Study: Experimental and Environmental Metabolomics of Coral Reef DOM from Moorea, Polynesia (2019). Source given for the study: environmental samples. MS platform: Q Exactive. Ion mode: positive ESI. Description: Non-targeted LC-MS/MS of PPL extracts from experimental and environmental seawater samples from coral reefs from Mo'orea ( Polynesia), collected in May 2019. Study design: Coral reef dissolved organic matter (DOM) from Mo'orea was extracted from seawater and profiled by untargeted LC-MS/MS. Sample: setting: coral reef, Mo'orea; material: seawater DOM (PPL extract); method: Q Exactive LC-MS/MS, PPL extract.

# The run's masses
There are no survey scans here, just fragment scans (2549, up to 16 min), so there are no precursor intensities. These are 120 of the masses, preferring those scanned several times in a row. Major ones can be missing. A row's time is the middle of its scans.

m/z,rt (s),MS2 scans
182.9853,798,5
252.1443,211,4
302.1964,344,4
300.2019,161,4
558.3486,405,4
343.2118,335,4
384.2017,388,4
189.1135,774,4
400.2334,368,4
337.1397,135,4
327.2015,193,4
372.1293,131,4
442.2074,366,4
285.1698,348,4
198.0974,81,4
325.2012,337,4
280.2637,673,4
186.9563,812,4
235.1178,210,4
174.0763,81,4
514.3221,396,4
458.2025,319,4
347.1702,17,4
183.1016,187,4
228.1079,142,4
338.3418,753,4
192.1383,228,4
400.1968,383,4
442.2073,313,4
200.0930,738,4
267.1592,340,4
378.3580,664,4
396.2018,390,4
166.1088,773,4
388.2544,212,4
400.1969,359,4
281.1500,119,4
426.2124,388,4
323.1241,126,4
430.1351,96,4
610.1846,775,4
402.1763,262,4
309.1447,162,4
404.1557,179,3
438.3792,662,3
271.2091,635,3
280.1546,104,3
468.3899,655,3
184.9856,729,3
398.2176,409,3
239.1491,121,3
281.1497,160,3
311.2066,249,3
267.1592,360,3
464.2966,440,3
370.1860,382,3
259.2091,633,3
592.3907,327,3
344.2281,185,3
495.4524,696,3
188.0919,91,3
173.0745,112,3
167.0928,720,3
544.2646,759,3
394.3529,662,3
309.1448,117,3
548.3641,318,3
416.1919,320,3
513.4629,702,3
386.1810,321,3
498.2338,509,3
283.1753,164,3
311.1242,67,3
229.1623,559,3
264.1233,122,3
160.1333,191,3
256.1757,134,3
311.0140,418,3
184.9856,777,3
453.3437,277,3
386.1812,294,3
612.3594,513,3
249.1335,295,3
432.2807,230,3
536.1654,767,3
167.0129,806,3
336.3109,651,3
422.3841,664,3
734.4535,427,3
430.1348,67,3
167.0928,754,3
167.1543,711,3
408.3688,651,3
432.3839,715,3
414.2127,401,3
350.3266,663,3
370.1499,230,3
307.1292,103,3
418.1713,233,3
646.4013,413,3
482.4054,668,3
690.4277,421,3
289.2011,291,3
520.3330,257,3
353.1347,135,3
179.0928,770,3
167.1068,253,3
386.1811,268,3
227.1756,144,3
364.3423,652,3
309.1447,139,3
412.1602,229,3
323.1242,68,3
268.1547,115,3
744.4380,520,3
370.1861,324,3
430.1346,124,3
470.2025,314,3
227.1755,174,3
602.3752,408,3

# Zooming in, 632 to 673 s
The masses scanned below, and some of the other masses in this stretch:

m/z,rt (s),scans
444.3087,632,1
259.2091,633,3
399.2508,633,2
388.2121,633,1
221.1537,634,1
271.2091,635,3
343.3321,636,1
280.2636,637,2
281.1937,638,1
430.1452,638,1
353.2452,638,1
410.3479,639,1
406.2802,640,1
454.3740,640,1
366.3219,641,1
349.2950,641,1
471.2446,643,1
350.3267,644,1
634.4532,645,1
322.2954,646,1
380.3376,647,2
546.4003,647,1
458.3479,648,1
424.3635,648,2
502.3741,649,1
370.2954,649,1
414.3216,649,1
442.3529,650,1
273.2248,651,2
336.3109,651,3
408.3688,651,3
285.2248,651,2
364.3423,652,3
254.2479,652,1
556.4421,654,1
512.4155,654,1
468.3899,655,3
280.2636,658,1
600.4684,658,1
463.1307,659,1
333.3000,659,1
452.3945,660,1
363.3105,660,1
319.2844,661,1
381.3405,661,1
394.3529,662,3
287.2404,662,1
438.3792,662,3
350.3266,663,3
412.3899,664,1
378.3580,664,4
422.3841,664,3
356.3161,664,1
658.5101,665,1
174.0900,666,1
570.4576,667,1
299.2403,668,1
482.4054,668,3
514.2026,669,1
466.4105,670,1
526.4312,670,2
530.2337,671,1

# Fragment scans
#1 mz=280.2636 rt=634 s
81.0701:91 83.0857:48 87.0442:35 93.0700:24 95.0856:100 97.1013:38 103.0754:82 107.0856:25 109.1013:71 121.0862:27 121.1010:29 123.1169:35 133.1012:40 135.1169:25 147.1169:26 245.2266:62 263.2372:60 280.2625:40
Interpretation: Probably FA 18:2 amide, C18H33NO, as [M+H]+.
Annotated peaks: 81.0701 C6H9+; 83.0857 C6H11+; 93.0700 C7H9+; 95.0856 C7H11+; 97.1013 C7H13+; 107.0856 C8H11+; 109.1013 C8H13+; 121.1010 C9H13+; 123.1169 C9H15+; 133.1012 C10H13+; 135.1169 C10H15+; 147.1169 C11H15+; 245.2266 C18H29+ (loss of H2O + NH3); 263.2372 C18H31O+ (loss of NH3); 280.2625 precursor

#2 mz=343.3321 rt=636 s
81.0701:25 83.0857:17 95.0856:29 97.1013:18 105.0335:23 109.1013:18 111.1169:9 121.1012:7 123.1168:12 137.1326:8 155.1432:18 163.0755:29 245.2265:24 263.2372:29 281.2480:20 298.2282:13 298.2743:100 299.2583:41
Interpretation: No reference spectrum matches. Formula: undetermined. Neutral losses: C2H7N to 298.2743. By mass alone: 155.1432 C10H19O+, 137.1326 C10H17+, 123.1168 C9H15+, 121.1012 C9H13+, 111.1169 C8H15+, 109.1013 C8H13+, 97.1013 C7H13+, 95.0856 C7H11+, 83.0857 C6H11+, 81.0701 C6H9+.

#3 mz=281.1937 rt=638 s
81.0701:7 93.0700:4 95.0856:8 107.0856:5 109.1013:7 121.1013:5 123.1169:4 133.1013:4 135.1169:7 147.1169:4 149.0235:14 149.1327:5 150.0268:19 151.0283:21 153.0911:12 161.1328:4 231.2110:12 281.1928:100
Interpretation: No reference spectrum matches. Formula: undetermined. By mass alone: 161.1328 C12H17+, 149.1327 C11H17+, 147.1169 C11H15+, 135.1169 C10H15+, 133.1013 C10H13+, 123.1169 C9H15+, 121.1013 C9H13+, 109.1013 C8H13+, 107.0856 C8H11+, 95.0856 C7H11+, 93.0700 C7H9+, 81.0701 C6H9+.

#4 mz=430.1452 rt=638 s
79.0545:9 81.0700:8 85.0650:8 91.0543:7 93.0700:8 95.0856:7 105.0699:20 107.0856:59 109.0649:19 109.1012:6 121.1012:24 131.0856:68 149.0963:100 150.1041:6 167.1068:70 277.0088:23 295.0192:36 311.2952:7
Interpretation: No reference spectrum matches. Candidate ion formulas, none certain: C26H21FNO4+, score 0.18; C29H20NO3+, score 0.15; C17H24N3O10+, score 0.10. By mass alone: 149.0963 C10H13O+, 131.0856 C10H11+, 121.1012 C9H13+, 109.1012 C8H13+, 109.0649 C7H9O+, 107.0856 C8H11+, 105.0699 C8H9+, 95.0856 C7H11+, 93.0700 C7H9+, 91.0543 C7H7+, 85.0650 C5H9O+, 81.0700 C6H9+, 79.0545 C6H7+.

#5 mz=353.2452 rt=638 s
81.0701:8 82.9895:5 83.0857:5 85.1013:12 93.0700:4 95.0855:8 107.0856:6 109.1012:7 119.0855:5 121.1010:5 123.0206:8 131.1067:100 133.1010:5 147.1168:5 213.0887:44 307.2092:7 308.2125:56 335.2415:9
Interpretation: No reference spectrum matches. Formula: undetermined. By mass alone: 133.1010 C10H13+, 131.1067 C7H15O2+, 119.0855 C9H11+, 109.1012 C8H13+, 107.0856 C8H11+, 95.0855 C7H11+, 85.1013 C6H13+, 83.0857 C6H11+, 81.0701 C6H9+.

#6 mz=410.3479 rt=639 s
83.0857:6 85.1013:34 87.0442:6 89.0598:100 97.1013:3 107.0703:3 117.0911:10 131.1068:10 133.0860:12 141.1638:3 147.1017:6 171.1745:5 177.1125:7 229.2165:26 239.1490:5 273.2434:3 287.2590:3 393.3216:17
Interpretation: Tentatively 2-[2-[2-[2-(2-undecoxyethoxy)ethoxy]ethoxy]ethoxy]ethanol, CCCCCCCCCCCOCCOCCOCCOCCOCCO or a related isomer (C21H44O6, [M+NH4]+). Class: Organooxygen compounds.
Annotated peaks: 83.0857 C6H11+; 85.1013 C6H13+; 87.0442 C4H7O2+; 117.0911 C6H13O2+; 131.1068 C7H15O2+; 147.1017 C7H15O3+; 171.1745 C11H23O+; 239.1490 C10H23O6+; 393.3216 C21H45O6+ (loss of NH3)

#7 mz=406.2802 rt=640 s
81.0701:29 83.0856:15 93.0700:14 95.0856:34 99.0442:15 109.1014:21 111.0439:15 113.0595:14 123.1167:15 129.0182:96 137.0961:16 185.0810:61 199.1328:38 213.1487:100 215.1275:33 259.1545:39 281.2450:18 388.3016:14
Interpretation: Best ion formula, uncertain: C20H40NO7+.
Annotated peaks: 81.0701 C6H9+; 83.0856 C6H11+; 93.0700 C7H9+; 95.0856 C7H11+; 99.0442 C5H7O2+; 109.1014 C8H13+; 111.0439 C6H7O2+; 113.0595 C6H9O2+; 123.1167 C9H15+; 129.0182 C5H5O4+; 137.0961 C9H13O+; 185.0810 C9H13O4+; 199.1328 C11H19O3+; 213.1487 C12H21O3+; 215.1275 C11H19O4+; 259.1545 C13H23O5+

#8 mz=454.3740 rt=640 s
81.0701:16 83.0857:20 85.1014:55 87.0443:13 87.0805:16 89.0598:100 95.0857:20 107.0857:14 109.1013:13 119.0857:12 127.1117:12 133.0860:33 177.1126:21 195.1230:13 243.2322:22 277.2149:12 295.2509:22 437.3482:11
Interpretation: Likely formula C23H48O7 ([M+NH4]+, ion C23H52NO7+). This scan alone may not settle the call.
Annotated peaks: 81.0701 C6H9+; 83.0857 C6H11+; 85.1014 C6H13+; 87.0443 C4H7O2+; 87.0805 C5H11O+; 89.0598 C4H9O2+; 95.0857 C7H11+; 107.0857 C8H11+; 109.1013 C8H13+; 119.0857 C9H11+; 127.1117 C8H15O+; 133.0860 C6H13O3+; 177.1126 C8H17O4+; 195.1230 C8H19O5+; 243.2322 C15H31O2+; 437.3482 C23H49O7+ (loss of NH3)
Ranked candidates for C23H48O7 [M+NH4]+: CCCCCCCCCCCOCCOCCOCCOCCOCCOCCO 18%; not listed 82%

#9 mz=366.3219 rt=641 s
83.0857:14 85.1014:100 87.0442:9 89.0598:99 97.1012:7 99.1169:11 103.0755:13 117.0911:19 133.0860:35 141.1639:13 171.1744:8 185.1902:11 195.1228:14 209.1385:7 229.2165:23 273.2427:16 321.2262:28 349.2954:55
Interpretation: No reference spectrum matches. Formula: undetermined. Neutral losses: NH3 to 349.2954. By mass alone: 141.1639 C10H21+, 133.0860 C6H13O3+, 117.0911 C6H13O2+, 103.0755 C5H11O2+, 99.1169 C7H15+, 97.1012 C7H13+, 89.0598 C4H9O2+, 87.0442 C4H7O2+, 85.1014 C6H13+, 83.0857 C6H11+. Possible markers: 133.0860 (polyethylene glycol unit), 89.0598 (polyethylene glycol unit).

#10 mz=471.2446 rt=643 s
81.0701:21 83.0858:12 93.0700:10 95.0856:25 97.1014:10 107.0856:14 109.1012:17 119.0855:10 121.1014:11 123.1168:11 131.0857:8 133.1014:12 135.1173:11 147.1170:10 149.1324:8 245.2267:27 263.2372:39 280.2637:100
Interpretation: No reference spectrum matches. Candidate ion formulas, none certain: C21H35N4O8+, score 0.13. By mass alone: 149.1324 C11H17+, 147.1170 C11H15+, 135.1173 C10H15+, 133.1014 C10H13+, 131.0857 C10H11+, 123.1168 C9H15+, 121.1014 C9H13+, 119.0855 C9H11+, 109.1012 C8H13+, 107.0856 C8H11+, 97.1014 C7H13+, 95.0856 C7H11+, 93.0700 C7H9+, 83.0858 C6H11+, 81.0701 C6H9+.

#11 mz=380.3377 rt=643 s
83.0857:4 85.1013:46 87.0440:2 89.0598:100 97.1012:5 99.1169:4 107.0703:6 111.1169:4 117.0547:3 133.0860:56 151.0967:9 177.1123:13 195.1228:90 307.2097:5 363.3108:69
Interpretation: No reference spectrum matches. Formula: undetermined. Neutral losses: NH3 to 363.3108. By mass alone: 151.0967 C6H15O4+, 133.0860 C6H13O3+, 107.0703 C4H11O3+, 89.0598 C4H9O2+, 85.1013 C6H13+. Possible markers: 133.0860 (polyethylene glycol unit), 89.0598 (polyethylene glycol unit).

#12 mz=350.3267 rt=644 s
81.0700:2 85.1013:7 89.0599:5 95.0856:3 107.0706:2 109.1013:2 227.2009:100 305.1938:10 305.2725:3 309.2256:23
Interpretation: Composition C19H44NO4+; not identified further. This scan alone may not settle the call. Much of the strong signal is not assigned to this ion.

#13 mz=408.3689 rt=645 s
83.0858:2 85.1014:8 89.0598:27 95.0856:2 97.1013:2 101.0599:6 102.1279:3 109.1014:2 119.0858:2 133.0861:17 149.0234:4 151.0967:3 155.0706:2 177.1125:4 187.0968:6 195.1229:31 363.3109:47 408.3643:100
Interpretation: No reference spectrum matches. Formula: undetermined. Neutral losses: C2H7N to 363.3109. By mass alone: 151.0967 C6H15O4+, 133.0861 C6H13O3+, 102.1279 C6H16N+, 101.0599 C5H9O2+, 89.0598 C4H9O2+, 85.1014 C6H13+. Possible markers: 133.0861 (polyethylene glycol unit), 89.0598 (polyethylene glycol unit).

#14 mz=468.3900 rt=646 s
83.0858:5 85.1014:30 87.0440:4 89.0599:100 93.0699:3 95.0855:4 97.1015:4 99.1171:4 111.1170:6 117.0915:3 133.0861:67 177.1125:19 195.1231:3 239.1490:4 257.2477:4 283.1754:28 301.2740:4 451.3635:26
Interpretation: Likely formula C24H50O7 ([M+NH4]+, ion C24H54NO7+).
Annotated peaks: 83.0858 C6H11+; 85.1014 C6H13+; 97.1015 C7H13+; 99.1171 C7H15+; 111.1170 C8H15+; 239.1490 C10H23O6+; 283.1754 C12H27O7+; 451.3635 C24H51O7+ (loss of NH3)
Ranked candidates for C24H50O7 [M+NH4]+: Hexaethylene glycol monododecyl ether, CCCCCCCCCCCCOCCOCCOCCOCCOCCOCCO 38%; CCCCCCCCCCC(C)OCCOCCOCCOCCOCCOCCO (in silico) 5%; not listed 57%

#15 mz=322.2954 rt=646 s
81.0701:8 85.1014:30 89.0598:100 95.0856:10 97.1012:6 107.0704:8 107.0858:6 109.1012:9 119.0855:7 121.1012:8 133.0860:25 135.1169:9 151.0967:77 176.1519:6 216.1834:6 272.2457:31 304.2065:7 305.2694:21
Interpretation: Tentatively 2-[2-(2-undecoxyethoxy)ethoxy]ethanol, CCCCCCCCCCCOCCOCCOCCO or a related isomer (C17H36O4, [M+NH4]+).
Annotated peaks: 81.0701 C6H9+; 85.1014 C6H13+; 95.0856 C7H11+; 97.1012 C7H13+; 107.0704 C4H11O3+; 107.0858 C8H11+; 109.1012 C8H13+; 119.0855 C9H11+; 121.1012 C9H13+; 135.1169 C10H15+; 151.0967 C6H15O4+; 305.2694 C17H37O4+ (loss of NH3)
Ranked candidates for C17H36O4 [M+NH4]+: 2-[2-(2-undecoxyethoxy)ethoxy]ethanol, CCCCCCCCCCCOCCOCCOCCO 23%; not listed 77%

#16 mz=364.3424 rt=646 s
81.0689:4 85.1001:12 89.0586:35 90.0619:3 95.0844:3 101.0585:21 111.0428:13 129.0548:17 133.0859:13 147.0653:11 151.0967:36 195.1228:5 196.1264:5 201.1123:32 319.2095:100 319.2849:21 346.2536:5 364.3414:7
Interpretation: Best ion formula, uncertain: C20H46NO4+. This scan alone may not settle the call.

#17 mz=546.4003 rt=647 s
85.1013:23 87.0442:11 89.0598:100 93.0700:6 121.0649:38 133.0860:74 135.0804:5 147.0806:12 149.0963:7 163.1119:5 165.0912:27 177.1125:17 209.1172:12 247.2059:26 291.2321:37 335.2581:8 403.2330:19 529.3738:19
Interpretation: Tentatively CCCCCCCCCc1ccc(OCCOCCOCCOCCOCCOCCOCCO)cc1 or a related isomer (C29H52O8, [M+NH4]+).
Annotated peaks: 85.1013 C6H13+; 87.0442 C4H7O2+; 93.0700 C7H9+; 121.0649 C8H9O+; 135.0804 C9H11O+; 147.0806 C10H11O+; 149.0963 C10H13O+; 163.1119 C11H15O+; 165.0912 C10H13O2+; 209.1172 C12H17O3+; 247.2059 C17H27O+; 291.2321 C19H31O2+; 403.2330 C20H35O8+; 529.3738 C29H53O8+ (loss of NH3)
Ranked candidates for C29H52O8 [M+NH4]+: CCCCCCCCCc1ccc(OCCOCCOCCOCCOCCOCCOCCO)cc1 22%; CCCCCCC(C)(C)c1ccc(OCCOCCOCCOCCOCCOCCOCCO)cc1 18%; not listed 60%

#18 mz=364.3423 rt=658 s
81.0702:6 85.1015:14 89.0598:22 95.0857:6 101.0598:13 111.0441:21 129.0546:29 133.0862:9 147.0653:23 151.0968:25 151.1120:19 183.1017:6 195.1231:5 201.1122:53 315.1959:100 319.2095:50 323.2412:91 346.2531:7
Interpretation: Best ion formula, uncertain: C20H46NO4+.

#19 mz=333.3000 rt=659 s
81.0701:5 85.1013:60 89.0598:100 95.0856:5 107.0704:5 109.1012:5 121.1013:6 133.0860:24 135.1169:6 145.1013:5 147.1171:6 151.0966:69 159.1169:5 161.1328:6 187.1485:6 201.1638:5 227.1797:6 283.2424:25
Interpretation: Tentatively 2-[2-(2-tridecoxyethoxy)ethoxy]ethanol, CCCCCCCCCCCCCOCCOCCOCCO or a related isomer (C19H40O4, [M+H]+). Class: Organooxygen compounds.
Annotated peaks: 81.0701 C6H9+; 85.1013 C6H13+; 95.0856 C7H11+; 107.0704 C4H11O3+; 109.1012 C8H13+; 121.1013 C9H13+; 135.1169 C10H15+; 147.1171 C11H15+; 151.0966 C6H15O4+; 161.1328 C12H17+
Ranked candidates for C19H40O4 [M+H]+: 2-[2-(2-tridecoxyethoxy)ethoxy]ethanol, CCCCCCCCCCCCCOCCOCCOCCO 18%; not listed 82%

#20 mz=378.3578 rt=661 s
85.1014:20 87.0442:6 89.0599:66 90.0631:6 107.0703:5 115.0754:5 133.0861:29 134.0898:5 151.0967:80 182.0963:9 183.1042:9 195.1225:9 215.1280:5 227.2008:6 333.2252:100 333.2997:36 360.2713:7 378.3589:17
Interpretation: Best ion formula, uncertain: C21H48NO4+.
Annotated peaks: 85.1014 C6H13+; 87.0442 C4H7O2+; 107.0703 C4H11O3+; 115.0754 C6H11O2+; 151.0967 C6H15O4+; 333.2997 C19H41O4+ (loss of C2H7N); 378.3589 precursor

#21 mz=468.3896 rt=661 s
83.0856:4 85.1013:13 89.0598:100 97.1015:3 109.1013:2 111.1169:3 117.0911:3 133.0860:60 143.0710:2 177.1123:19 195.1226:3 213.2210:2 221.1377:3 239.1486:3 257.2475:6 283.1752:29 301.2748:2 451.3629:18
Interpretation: Likely formula C24H50O7 ([M+NH4]+, ion C24H54NO7+). Class: Organooxygen compounds.
Annotated peaks: 85.1013 C6H13+; 257.2475 C16H33O2+; 283.1752 C12H27O7+; 451.3629 C24H51O7+ (loss of NH3)
Ranked candidates for C24H50O7 [M+NH4]+: Hexaethylene glycol monododecyl ether, CCCCCCCCCCCCOCCOCCOCCOCCOCCOCCO 38%; CCCCCCCCCCC(C)OCCOCCOCCOCCOCCOCCO (in silico) 5%; not listed 57%

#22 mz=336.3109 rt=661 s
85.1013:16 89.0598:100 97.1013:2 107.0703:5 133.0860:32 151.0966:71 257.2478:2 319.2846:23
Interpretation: Likely Triethylene Glycol Monododecyl Ether, CCCCCCCCCCCCOCCOCCOCCO or a close isomer (C18H38O4, [M+NH4]+). Class: Organooxygen compounds.
Annotated peaks: 85.1013 C6H13+; 107.0703 C4H11O3+; 151.0966 C6H15O4+; 319.2846 C18H39O4+ (loss of NH3)

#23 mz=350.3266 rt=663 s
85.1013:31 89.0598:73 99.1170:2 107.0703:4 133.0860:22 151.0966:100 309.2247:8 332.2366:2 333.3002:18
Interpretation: Comes out with scan 19, and together they fit one molecule, C19H40O4, as [M+H]+ there and [M+NH4]+ here. Tentatively 2-[2-(2-tridecoxyethoxy)ethoxy]ethanol, CCCCCCCCCCCCCOCCOCCOCCO or a related isomer (C19H40O4, [M+NH4]+). Class: Organooxygen compounds.
Annotated peaks: 85.1013 C6H13+; 107.0703 C4H11O3+; 151.0966 C6H15O4+; 333.3002 C19H41O4+ (loss of NH3)

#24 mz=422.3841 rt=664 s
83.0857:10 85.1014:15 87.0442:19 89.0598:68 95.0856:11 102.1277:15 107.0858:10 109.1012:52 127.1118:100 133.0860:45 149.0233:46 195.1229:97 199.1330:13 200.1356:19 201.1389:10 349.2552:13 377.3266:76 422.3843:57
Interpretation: Best ion formula, uncertain: C23H52NO5+.
Annotated peaks: 83.0857 C6H11+; 85.1014 C6H13+; 87.0442 C4H7O2+; 95.0856 C7H11+; 107.0858 C8H11+; 109.1012 C8H13+; 127.1118 C8H15O+; 195.1229 C8H19O5+; 199.1330 C11H19O3+; 377.3266 C21H45O5+ (loss of C2H7N); 422.3843 precursor
Ranked candidates for C23H48O5 [M+NH4]+: 2-[2-[2-(2-pentadecoxyethoxy)ethoxy]ethoxy]ethanol, CCCCCCCCCCCCCCCOCCOCCOCCOCCO 27%; not listed 73%

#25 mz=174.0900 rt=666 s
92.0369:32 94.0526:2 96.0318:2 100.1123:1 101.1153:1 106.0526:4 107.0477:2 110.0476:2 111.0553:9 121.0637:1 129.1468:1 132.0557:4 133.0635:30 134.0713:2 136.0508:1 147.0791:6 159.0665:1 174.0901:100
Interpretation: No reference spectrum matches. Formula: undetermined. Neutral losses: HCN to 147.0791. By mass alone: 134.0713 C7H8N3+, 132.0557 C7H6N3+.

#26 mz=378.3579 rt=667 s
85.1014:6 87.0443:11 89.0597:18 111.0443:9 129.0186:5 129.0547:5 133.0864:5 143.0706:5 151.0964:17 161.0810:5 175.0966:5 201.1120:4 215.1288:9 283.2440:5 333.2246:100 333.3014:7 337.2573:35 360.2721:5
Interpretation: Best ion formula, uncertain: C21H48NO4+.

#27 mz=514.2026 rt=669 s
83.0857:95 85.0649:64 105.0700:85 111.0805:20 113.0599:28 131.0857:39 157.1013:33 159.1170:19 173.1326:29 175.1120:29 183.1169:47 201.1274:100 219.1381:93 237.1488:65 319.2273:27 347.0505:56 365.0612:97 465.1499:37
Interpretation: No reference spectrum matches. Formula: undetermined. By mass alone: 173.1326 C13H17+, 159.1170 C12H15+, 157.1013 C12H13+, 131.0857 C10H11+, 113.0599 C6H9O2+, 111.0805 C7H11O+, 105.0700 C8H9+, 85.0649 C5H9O+, 83.0857 C6H11+.

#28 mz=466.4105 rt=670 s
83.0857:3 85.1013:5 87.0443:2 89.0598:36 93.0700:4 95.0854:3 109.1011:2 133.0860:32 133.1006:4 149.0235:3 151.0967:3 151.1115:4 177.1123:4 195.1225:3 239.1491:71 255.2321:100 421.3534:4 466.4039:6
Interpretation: Likely formula C25H52O6 ([M+NH4]+, ion C25H56NO6+).
Annotated peaks: 85.1013 C6H13+; 93.0700 C7H9+; 133.1006 C10H13+; 239.1491 C10H23O6+; 255.2321 C16H31O2+
Ranked candidates for C25H52O6 [M+NH4]+: CCCCCCCCCCCCCCCOCCOCCOCCOCCOCCO 46%; not listed 54%

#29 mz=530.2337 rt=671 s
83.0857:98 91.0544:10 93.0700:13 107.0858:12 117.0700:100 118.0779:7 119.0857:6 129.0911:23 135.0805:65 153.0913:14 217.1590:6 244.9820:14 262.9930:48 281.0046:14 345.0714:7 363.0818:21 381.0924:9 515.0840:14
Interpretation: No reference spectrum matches. Formula: undetermined. By mass alone: 153.0913 C9H13O2+, 135.0805 C9H11O+, 129.0911 C7H13O2+, 119.0857 C9H11+, 117.0700 C9H9+, 107.0858 C8H11+, 93.0700 C7H9+, 91.0544 C7H7+, 83.0857 C6H11+.

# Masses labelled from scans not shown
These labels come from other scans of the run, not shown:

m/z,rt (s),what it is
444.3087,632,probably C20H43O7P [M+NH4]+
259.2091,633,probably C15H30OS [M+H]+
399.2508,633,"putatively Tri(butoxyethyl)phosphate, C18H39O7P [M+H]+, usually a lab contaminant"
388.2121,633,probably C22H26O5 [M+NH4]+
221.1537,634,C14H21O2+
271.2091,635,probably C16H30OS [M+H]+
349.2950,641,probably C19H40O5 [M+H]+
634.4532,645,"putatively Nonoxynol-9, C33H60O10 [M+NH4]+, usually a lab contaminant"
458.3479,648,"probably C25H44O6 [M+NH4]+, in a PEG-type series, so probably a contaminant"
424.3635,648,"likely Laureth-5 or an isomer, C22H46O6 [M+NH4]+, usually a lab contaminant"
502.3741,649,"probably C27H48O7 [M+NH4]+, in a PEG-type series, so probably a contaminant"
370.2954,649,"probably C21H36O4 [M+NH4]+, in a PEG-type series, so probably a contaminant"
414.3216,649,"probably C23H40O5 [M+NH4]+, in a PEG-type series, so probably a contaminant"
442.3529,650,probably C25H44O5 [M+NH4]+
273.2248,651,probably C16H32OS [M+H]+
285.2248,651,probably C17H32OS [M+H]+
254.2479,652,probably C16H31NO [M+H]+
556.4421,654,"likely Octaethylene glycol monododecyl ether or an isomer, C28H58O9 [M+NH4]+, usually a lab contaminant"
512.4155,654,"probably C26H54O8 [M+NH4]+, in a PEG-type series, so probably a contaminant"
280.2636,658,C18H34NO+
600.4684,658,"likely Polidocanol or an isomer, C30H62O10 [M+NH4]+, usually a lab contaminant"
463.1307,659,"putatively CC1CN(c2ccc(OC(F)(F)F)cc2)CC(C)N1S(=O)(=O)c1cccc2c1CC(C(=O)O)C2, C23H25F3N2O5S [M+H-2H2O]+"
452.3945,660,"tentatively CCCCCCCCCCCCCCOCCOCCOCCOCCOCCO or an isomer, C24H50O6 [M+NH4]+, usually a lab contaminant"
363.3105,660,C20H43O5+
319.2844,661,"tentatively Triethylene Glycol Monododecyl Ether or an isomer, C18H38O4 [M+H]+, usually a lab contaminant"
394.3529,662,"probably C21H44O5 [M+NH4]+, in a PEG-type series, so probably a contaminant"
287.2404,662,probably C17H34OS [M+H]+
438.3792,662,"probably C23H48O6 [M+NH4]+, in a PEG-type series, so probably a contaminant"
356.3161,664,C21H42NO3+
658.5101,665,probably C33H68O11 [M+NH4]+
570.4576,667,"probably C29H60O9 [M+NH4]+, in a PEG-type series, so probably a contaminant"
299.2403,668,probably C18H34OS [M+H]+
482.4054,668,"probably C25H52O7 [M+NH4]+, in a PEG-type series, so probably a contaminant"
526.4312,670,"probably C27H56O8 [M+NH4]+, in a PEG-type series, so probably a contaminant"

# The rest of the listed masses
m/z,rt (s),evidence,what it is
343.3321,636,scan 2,unknown
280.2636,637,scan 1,"likely FA 18:2 amide, C18H33NO [M+H]+"
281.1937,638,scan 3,unknown
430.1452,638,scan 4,unknown
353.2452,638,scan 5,unknown
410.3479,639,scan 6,"tentatively 2-[2-[2-[2-(2-undecoxyethoxy)ethoxy]ethoxy]ethoxy]ethanol or an isomer, C21H44O6 [M+NH4]+, usually a lab contaminant"
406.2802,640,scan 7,tentatively C20H40NO7+
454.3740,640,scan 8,probably C23H48O7 [M+NH4]+
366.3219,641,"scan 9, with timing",probably [M+NH4]+ of the molecule that gives 349.2950 (C19H40O5)
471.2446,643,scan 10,unknown
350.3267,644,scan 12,"probably C19H44NO4+ (the spectrum may be mixed), in a PEG-type series, so probably a contaminant"
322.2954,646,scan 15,"tentatively 2-[2-(2-undecoxyethoxy)ethoxy]ethanol or an isomer, C17H36O4 [M+NH4]+, usually a lab contaminant"
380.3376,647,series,"likely a PEG-type polymer or detergent, one of a series with steps of C2H4O"
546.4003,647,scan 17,"tentatively CCCCCCCCCc1ccc(OCCOCCOCCOCCOCCOCCOCCO)cc1 or an isomer, C29H52O8 [M+NH4]+, usually a lab contaminant"
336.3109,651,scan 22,"likely Triethylene Glycol Monododecyl Ether or an isomer, C18H38O4 [M+NH4]+, usually a lab contaminant"
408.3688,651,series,"likely a PEG-type polymer or detergent, one of a series with steps of C2H4O"
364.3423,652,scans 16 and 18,"tentatively C20H46NO4+, in a PEG-type series, so probably a contaminant"
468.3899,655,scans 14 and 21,"probably C24H50O7 [M+NH4]+, in a PEG-type series, so probably a contaminant"
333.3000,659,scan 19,"tentatively 2-[2-(2-tridecoxyethoxy)ethoxy]ethanol or an isomer, C19H40O4 [M+H]+, usually a lab contaminant"
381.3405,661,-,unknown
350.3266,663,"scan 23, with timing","probably [M+NH4]+ of the molecule that gives 333.3000 (tentatively 2-[2-(2-tridecoxyethoxy)ethoxy]ethanol or an isomer), usually a lab contaminant"
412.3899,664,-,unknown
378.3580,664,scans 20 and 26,tentatively C21H48NO4+
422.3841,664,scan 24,tentatively C23H52NO5+
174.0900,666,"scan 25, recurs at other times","unknown (perhaps background, or a peak's tail)"
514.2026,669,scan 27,unknown
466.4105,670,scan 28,probably C25H52O6 [M+NH4]+
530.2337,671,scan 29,unknown

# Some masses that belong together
- At 641 s, 2 masses probably come from one molecule, C19H40O5: 349.2950 [M+H]+ and 366.3219 [M+NH4]+.
- At 659 s, 2 masses probably come from one molecule, tentatively 2-[2-(2-tridecoxyethoxy)ethoxy]ethanol or an isomer (C19H40O4), usually a lab contaminant: 333.3000 [M+H]+ and 350.3266 [M+NH4]+.